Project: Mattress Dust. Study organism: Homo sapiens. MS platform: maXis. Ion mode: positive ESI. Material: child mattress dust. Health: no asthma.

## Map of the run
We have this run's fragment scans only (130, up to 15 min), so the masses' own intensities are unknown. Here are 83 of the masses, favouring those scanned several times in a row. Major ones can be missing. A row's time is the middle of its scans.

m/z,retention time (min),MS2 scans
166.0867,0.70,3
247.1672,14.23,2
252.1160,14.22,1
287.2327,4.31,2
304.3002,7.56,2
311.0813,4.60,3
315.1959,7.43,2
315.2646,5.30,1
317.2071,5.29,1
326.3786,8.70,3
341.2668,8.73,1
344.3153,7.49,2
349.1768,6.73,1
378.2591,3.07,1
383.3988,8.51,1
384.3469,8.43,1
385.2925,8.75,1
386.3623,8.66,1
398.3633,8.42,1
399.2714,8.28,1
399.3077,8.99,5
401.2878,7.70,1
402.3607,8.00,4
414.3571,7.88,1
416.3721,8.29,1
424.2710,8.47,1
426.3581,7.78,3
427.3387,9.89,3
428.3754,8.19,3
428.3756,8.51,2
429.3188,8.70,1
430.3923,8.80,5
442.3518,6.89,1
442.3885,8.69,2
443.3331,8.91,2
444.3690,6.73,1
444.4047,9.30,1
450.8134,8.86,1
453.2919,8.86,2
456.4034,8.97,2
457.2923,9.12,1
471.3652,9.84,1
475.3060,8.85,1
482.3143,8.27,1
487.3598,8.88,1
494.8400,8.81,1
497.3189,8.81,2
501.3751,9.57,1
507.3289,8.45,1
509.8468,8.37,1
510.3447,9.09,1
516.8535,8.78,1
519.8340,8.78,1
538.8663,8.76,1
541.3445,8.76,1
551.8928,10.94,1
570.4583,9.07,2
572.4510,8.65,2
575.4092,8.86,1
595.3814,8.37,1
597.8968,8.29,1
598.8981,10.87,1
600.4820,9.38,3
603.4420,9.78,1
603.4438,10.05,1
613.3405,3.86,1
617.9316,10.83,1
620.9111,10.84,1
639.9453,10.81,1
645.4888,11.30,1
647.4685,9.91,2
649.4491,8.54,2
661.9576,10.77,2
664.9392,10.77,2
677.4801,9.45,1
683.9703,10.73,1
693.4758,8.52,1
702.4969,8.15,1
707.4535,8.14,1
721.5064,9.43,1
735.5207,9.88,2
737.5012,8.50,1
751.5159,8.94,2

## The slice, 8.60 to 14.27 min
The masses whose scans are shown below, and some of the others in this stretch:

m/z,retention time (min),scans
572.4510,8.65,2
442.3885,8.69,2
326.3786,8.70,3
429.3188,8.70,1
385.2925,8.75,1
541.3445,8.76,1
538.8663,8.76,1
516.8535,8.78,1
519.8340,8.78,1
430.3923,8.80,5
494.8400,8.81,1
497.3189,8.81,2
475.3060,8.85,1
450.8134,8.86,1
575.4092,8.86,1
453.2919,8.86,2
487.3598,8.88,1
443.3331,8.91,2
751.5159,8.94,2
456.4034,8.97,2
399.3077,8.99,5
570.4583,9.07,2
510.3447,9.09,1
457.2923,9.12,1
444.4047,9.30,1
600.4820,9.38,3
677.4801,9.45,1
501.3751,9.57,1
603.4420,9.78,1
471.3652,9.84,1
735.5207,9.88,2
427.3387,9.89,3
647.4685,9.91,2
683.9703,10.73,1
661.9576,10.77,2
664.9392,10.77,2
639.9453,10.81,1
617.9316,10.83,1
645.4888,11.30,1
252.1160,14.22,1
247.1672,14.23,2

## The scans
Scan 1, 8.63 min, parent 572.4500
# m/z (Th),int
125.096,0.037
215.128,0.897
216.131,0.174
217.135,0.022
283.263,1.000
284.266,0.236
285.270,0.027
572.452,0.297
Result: Ion formula probably C32H62NO7+. Estimated probability 0.67.
Peaks: 215.128 C11H19O4+; 283.263 C18H35O2+; 572.452 C32H62NO7+ precursor
Ranked candidates for C32H62NO7 [M]+: 14% CCCCCCCCCCCCCCCC(=O)OCC[N+](C)(CCO)CCOC(=O)CCCCCCCC(=O)O (in silico); 86% none of these

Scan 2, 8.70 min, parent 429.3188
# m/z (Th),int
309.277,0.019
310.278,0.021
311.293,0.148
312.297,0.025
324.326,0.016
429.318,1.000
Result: Ion formula probably C24H45O6+. Estimated probability 0.70.
Peaks: 309.277 C20H37O2+; 311.293 C20H39O2+; 429.318 C24H45O6+ precursor
Ranked candidates for C24H44O6 [M+H]+: 48% 4-(2-octadecanoyloxyethoxy)-4-oxobutanoic acid, CCCCCCCCCCCCCCCCCC(=O)OCCOC(=O)CCC(=O)O; 52% none of these

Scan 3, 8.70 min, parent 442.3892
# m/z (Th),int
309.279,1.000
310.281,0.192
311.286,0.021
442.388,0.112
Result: Ion formula probably C26H52NO4+. This scan alone may not settle the call. Estimated probability 0.87.
Peaks: 309.279 C20H37O2+; 442.388 C26H52NO4+ precursor

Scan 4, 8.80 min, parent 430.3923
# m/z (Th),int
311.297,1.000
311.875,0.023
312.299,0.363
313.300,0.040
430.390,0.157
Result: Tentatively bis(2-hydroxyethyl)-methyl-(2-octadecanoyloxyethyl)azanium, CCCCCCCCCCCCCCCCCC(=O)OCC[N+](C)(CCO)CCO or a related isomer (C25H52NO4, [M]+). Estimated probability 0.62.
Peaks: 311.297 C20H39O2+; 430.390 C25H52NO4+ precursor

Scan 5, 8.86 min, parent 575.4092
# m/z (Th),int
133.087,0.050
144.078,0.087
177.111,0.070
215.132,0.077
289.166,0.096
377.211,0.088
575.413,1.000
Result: C29H60NaO9+; most likely C29H60O9 as [M+Na]+. No structure assigned. Estimated probability 0.87. Likely class: Organooxygen compounds. Another ion of the same compound would help confirm this.
Peaks: 133.087 C6H13O3+; 177.111 C8H17O4+; 289.166 C14H25O6+; 377.211 C16H34NaO8+; 575.413 C29H60NaO9+ precursor

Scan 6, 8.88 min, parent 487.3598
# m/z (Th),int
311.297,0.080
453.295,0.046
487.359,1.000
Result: C25H52NaO7+; most likely C25H52O7 as [M+Na]+. No structure assigned. Another ion of the same compound would help confirm this. Estimated probability 0.75.
Peaks: 311.297 C20H39O2+; 487.359 C25H52NaO7+ precursor

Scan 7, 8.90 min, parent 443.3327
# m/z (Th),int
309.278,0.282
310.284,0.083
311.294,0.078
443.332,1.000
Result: C23H48NaO6+; most likely C23H48O6 as [M+Na]+. No structure assigned. Estimated probability 0.78. Likely class: Organooxygen compounds. Another ion of the same compound would help confirm this.
Peaks: 311.294 C20H39O2+; 443.332 C23H48NaO6+ precursor

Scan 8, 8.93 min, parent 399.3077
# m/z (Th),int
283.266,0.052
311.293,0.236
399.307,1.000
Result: Tentatively 2-[2-[2-(2-tridecan-7-yloxyethoxy)ethoxy]ethoxy]ethanol, CCCCCCC(CCCCCC)OCCOCCOCCOCCO or a related isomer (C21H44O5, [M+Na]+). Estimated probability 0.51. Likely class: Organooxygen compounds. Another ion of the same compound would help confirm this.
Peaks: 283.266 C18H35O2+; 311.293 C20H39O2+; 399.307 C21H44NaO5+ precursor

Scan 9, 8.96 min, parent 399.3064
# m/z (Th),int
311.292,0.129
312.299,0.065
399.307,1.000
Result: Tentatively 2-[2-[2-(2-tridecan-7-yloxyethoxy)ethoxy]ethoxy]ethanol, CCCCCCC(CCCCCC)OCCOCCOCCOCCO or a related isomer (C21H44O5, [M+Na]+). Estimated probability 0.51. Likely class: Organooxygen compounds. Another ion of the same compound would help confirm this.
Peaks: 311.292 C20H39O2+; 399.307 C21H44NaO5+ precursor

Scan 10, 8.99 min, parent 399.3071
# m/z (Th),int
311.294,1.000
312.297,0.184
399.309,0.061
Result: Tentatively 2-[2-[2-(2-tridecan-7-yloxyethoxy)ethoxy]ethoxy]ethanol, CCCCCCC(CCCCCC)OCCOCCOCCOCCO or a related isomer (C21H44O5, [M+Na]+). Estimated probability 0.51. Likely class: Organooxygen compounds. Another ion of the same compound would help confirm this.
Peaks: 311.294 C20H39O2+; 399.309 C21H44NaO5+ precursor

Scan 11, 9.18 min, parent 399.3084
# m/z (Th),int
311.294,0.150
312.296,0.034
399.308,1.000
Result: Tentatively 2-[2-[2-(2-tridecan-7-yloxyethoxy)ethoxy]ethoxy]ethanol, CCCCCCC(CCCCCC)OCCOCCOCCOCCO or a related isomer (C21H44O5, [M+Na]+). Estimated probability 0.52. Likely class: Organooxygen compounds. Another ion of the same compound would help confirm this.
Peaks: 311.294 C20H39O2+; 399.308 C21H44NaO5+ precursor

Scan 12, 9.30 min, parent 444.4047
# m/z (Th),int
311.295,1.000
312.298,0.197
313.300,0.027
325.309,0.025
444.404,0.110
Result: Ion formula probably C26H54NO4+. Estimated probability 0.68.
Peaks: 311.295 C20H39O2+; 444.404 C26H54NO4+ precursor
Ranked candidates for C26H54NO4 [M]+: 11% CCCCCCCCCCCCCCCCCC(=O)OCC[N+](C)(C)CCOCCO (in silico); 89% none of these

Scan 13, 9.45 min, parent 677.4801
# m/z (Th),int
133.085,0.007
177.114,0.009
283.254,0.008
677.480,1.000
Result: Tentatively CCCCCCCCCCCCCCOCCOCCOCCOCCOCCOCCOCCOCCOCCOCCO or a related isomer (C34H70O11, [M+Na]+). Estimated probability 0.51. Likely class: Organooxygen compounds. Another ion of the same compound would help confirm this.
Peaks: 133.085 C6H13O3+; 177.114 C8H17O4+; 677.480 C34H70NaO11+ precursor

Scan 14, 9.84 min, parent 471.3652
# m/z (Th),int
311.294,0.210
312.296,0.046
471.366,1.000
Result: C25H52NaO6+; most likely C25H52O6 as [M+Na]+. No structure assigned. Another ion of the same compound would help confirm this. Estimated probability 0.85.
Peaks: 311.294 C20H39O2+; 471.366 C25H52NaO6+ precursor

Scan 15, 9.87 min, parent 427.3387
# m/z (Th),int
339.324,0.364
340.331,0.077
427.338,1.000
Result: Tentatively 2-[2-[2-(2-pentadecoxyethoxy)ethoxy]ethoxy]ethanol, CCCCCCCCCCCCCCCOCCOCCOCCOCCO or a related isomer (C23H48O5, [M+Na]+). Another ion of the same compound would help confirm this. Estimated probability 0.56.
Peaks: 339.324 C22H43O2+; 427.338 C23H48NaO5+ precursor

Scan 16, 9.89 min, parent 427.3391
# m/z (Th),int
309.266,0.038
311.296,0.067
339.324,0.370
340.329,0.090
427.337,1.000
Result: Tentatively 2-[2-[2-(2-pentadecoxyethoxy)ethoxy]ethoxy]ethanol, CCCCCCCCCCCCCCCOCCOCCOCCOCCO or a related isomer (C23H48O5, [M+Na]+). Estimated probability 0.60. Likely class: Organooxygen compounds. Another ion of the same compound would help confirm this.
Peaks: 311.296 C20H39O2+; 339.324 C22H43O2+; 427.337 C23H48NaO5+ precursor

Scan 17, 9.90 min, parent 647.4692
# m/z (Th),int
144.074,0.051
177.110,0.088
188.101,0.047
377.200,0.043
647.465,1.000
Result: Ion formula probably C33H68NaO10+. This scan alone may not settle the call.

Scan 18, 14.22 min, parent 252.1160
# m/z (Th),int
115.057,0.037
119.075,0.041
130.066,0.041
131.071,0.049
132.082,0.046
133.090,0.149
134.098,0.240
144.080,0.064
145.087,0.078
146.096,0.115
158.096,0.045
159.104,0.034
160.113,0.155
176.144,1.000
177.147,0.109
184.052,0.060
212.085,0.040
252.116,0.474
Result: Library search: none. Formula candidates: C12H18N3OS+ 0.40.

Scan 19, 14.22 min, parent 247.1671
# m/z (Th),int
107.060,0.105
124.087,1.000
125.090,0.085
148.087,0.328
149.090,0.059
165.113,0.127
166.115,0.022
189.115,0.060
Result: Ion formula probably C12H19N6+. Estimated probability 0.74.
Peaks: 107.060 C6H7N2+; 124.087 C6H10N3+; 148.087 C8H10N3+ loss of C4H9N3; 165.113 C8H13N4+ loss of C4H6N2; 189.115 C10H13N4+ loss of C2H6N2

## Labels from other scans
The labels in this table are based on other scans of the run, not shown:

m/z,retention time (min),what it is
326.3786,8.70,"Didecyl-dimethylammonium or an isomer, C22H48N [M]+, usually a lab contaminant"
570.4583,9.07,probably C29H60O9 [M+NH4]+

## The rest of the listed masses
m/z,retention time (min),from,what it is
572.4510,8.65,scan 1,tentatively C32H62NO7+
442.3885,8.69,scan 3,tentatively C26H52NO4+
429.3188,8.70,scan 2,tentatively C24H45O6+
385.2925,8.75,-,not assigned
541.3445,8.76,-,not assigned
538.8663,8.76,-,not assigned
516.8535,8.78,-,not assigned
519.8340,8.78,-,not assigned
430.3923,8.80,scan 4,"tentatively bis(2-hydroxyethyl)-methyl-(2-octadecanoyloxyethyl)azanium or an isomer, C25H52NO4 [M]+, usually a lab contaminant"
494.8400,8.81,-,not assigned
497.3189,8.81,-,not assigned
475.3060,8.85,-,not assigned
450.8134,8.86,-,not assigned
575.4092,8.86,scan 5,probably C29H60O9 [M+Na]+
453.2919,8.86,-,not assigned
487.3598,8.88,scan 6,probably C25H52O7 [M+Na]+
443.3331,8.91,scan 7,probably C23H48O6 [M+Na]+
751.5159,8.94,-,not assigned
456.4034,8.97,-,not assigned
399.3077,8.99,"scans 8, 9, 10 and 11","tentatively 2-[2-[2-(2-tridecan-7-yloxyethoxy)ethoxy]ethoxy]ethanol or an isomer, C21H44O5 [M+Na]+, usually a lab contaminant"
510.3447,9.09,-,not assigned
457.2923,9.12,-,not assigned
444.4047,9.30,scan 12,tentatively C26H54NO4+
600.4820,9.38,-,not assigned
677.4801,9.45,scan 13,"tentatively CCCCCCCCCCCCCCOCCOCCOCCOCCOCCOCCOCCOCCOCCOCCO or an isomer, C34H70O11 [M+Na]+, usually a lab contaminant"
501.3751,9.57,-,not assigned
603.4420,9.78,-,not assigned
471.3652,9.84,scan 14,probably C25H52O6 [M+Na]+
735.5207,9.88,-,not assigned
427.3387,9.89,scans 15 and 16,"tentatively 2-[2-[2-(2-pentadecoxyethoxy)ethoxy]ethoxy]ethanol or an isomer, C23H48O5 [M+Na]+, usually a lab contaminant"
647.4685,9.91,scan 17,tentatively C33H68NaO10+
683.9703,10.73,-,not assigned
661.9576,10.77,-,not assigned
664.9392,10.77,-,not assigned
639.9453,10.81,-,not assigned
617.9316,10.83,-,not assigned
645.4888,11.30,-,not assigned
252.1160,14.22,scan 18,not assigned
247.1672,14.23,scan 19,tentatively C12H19N6+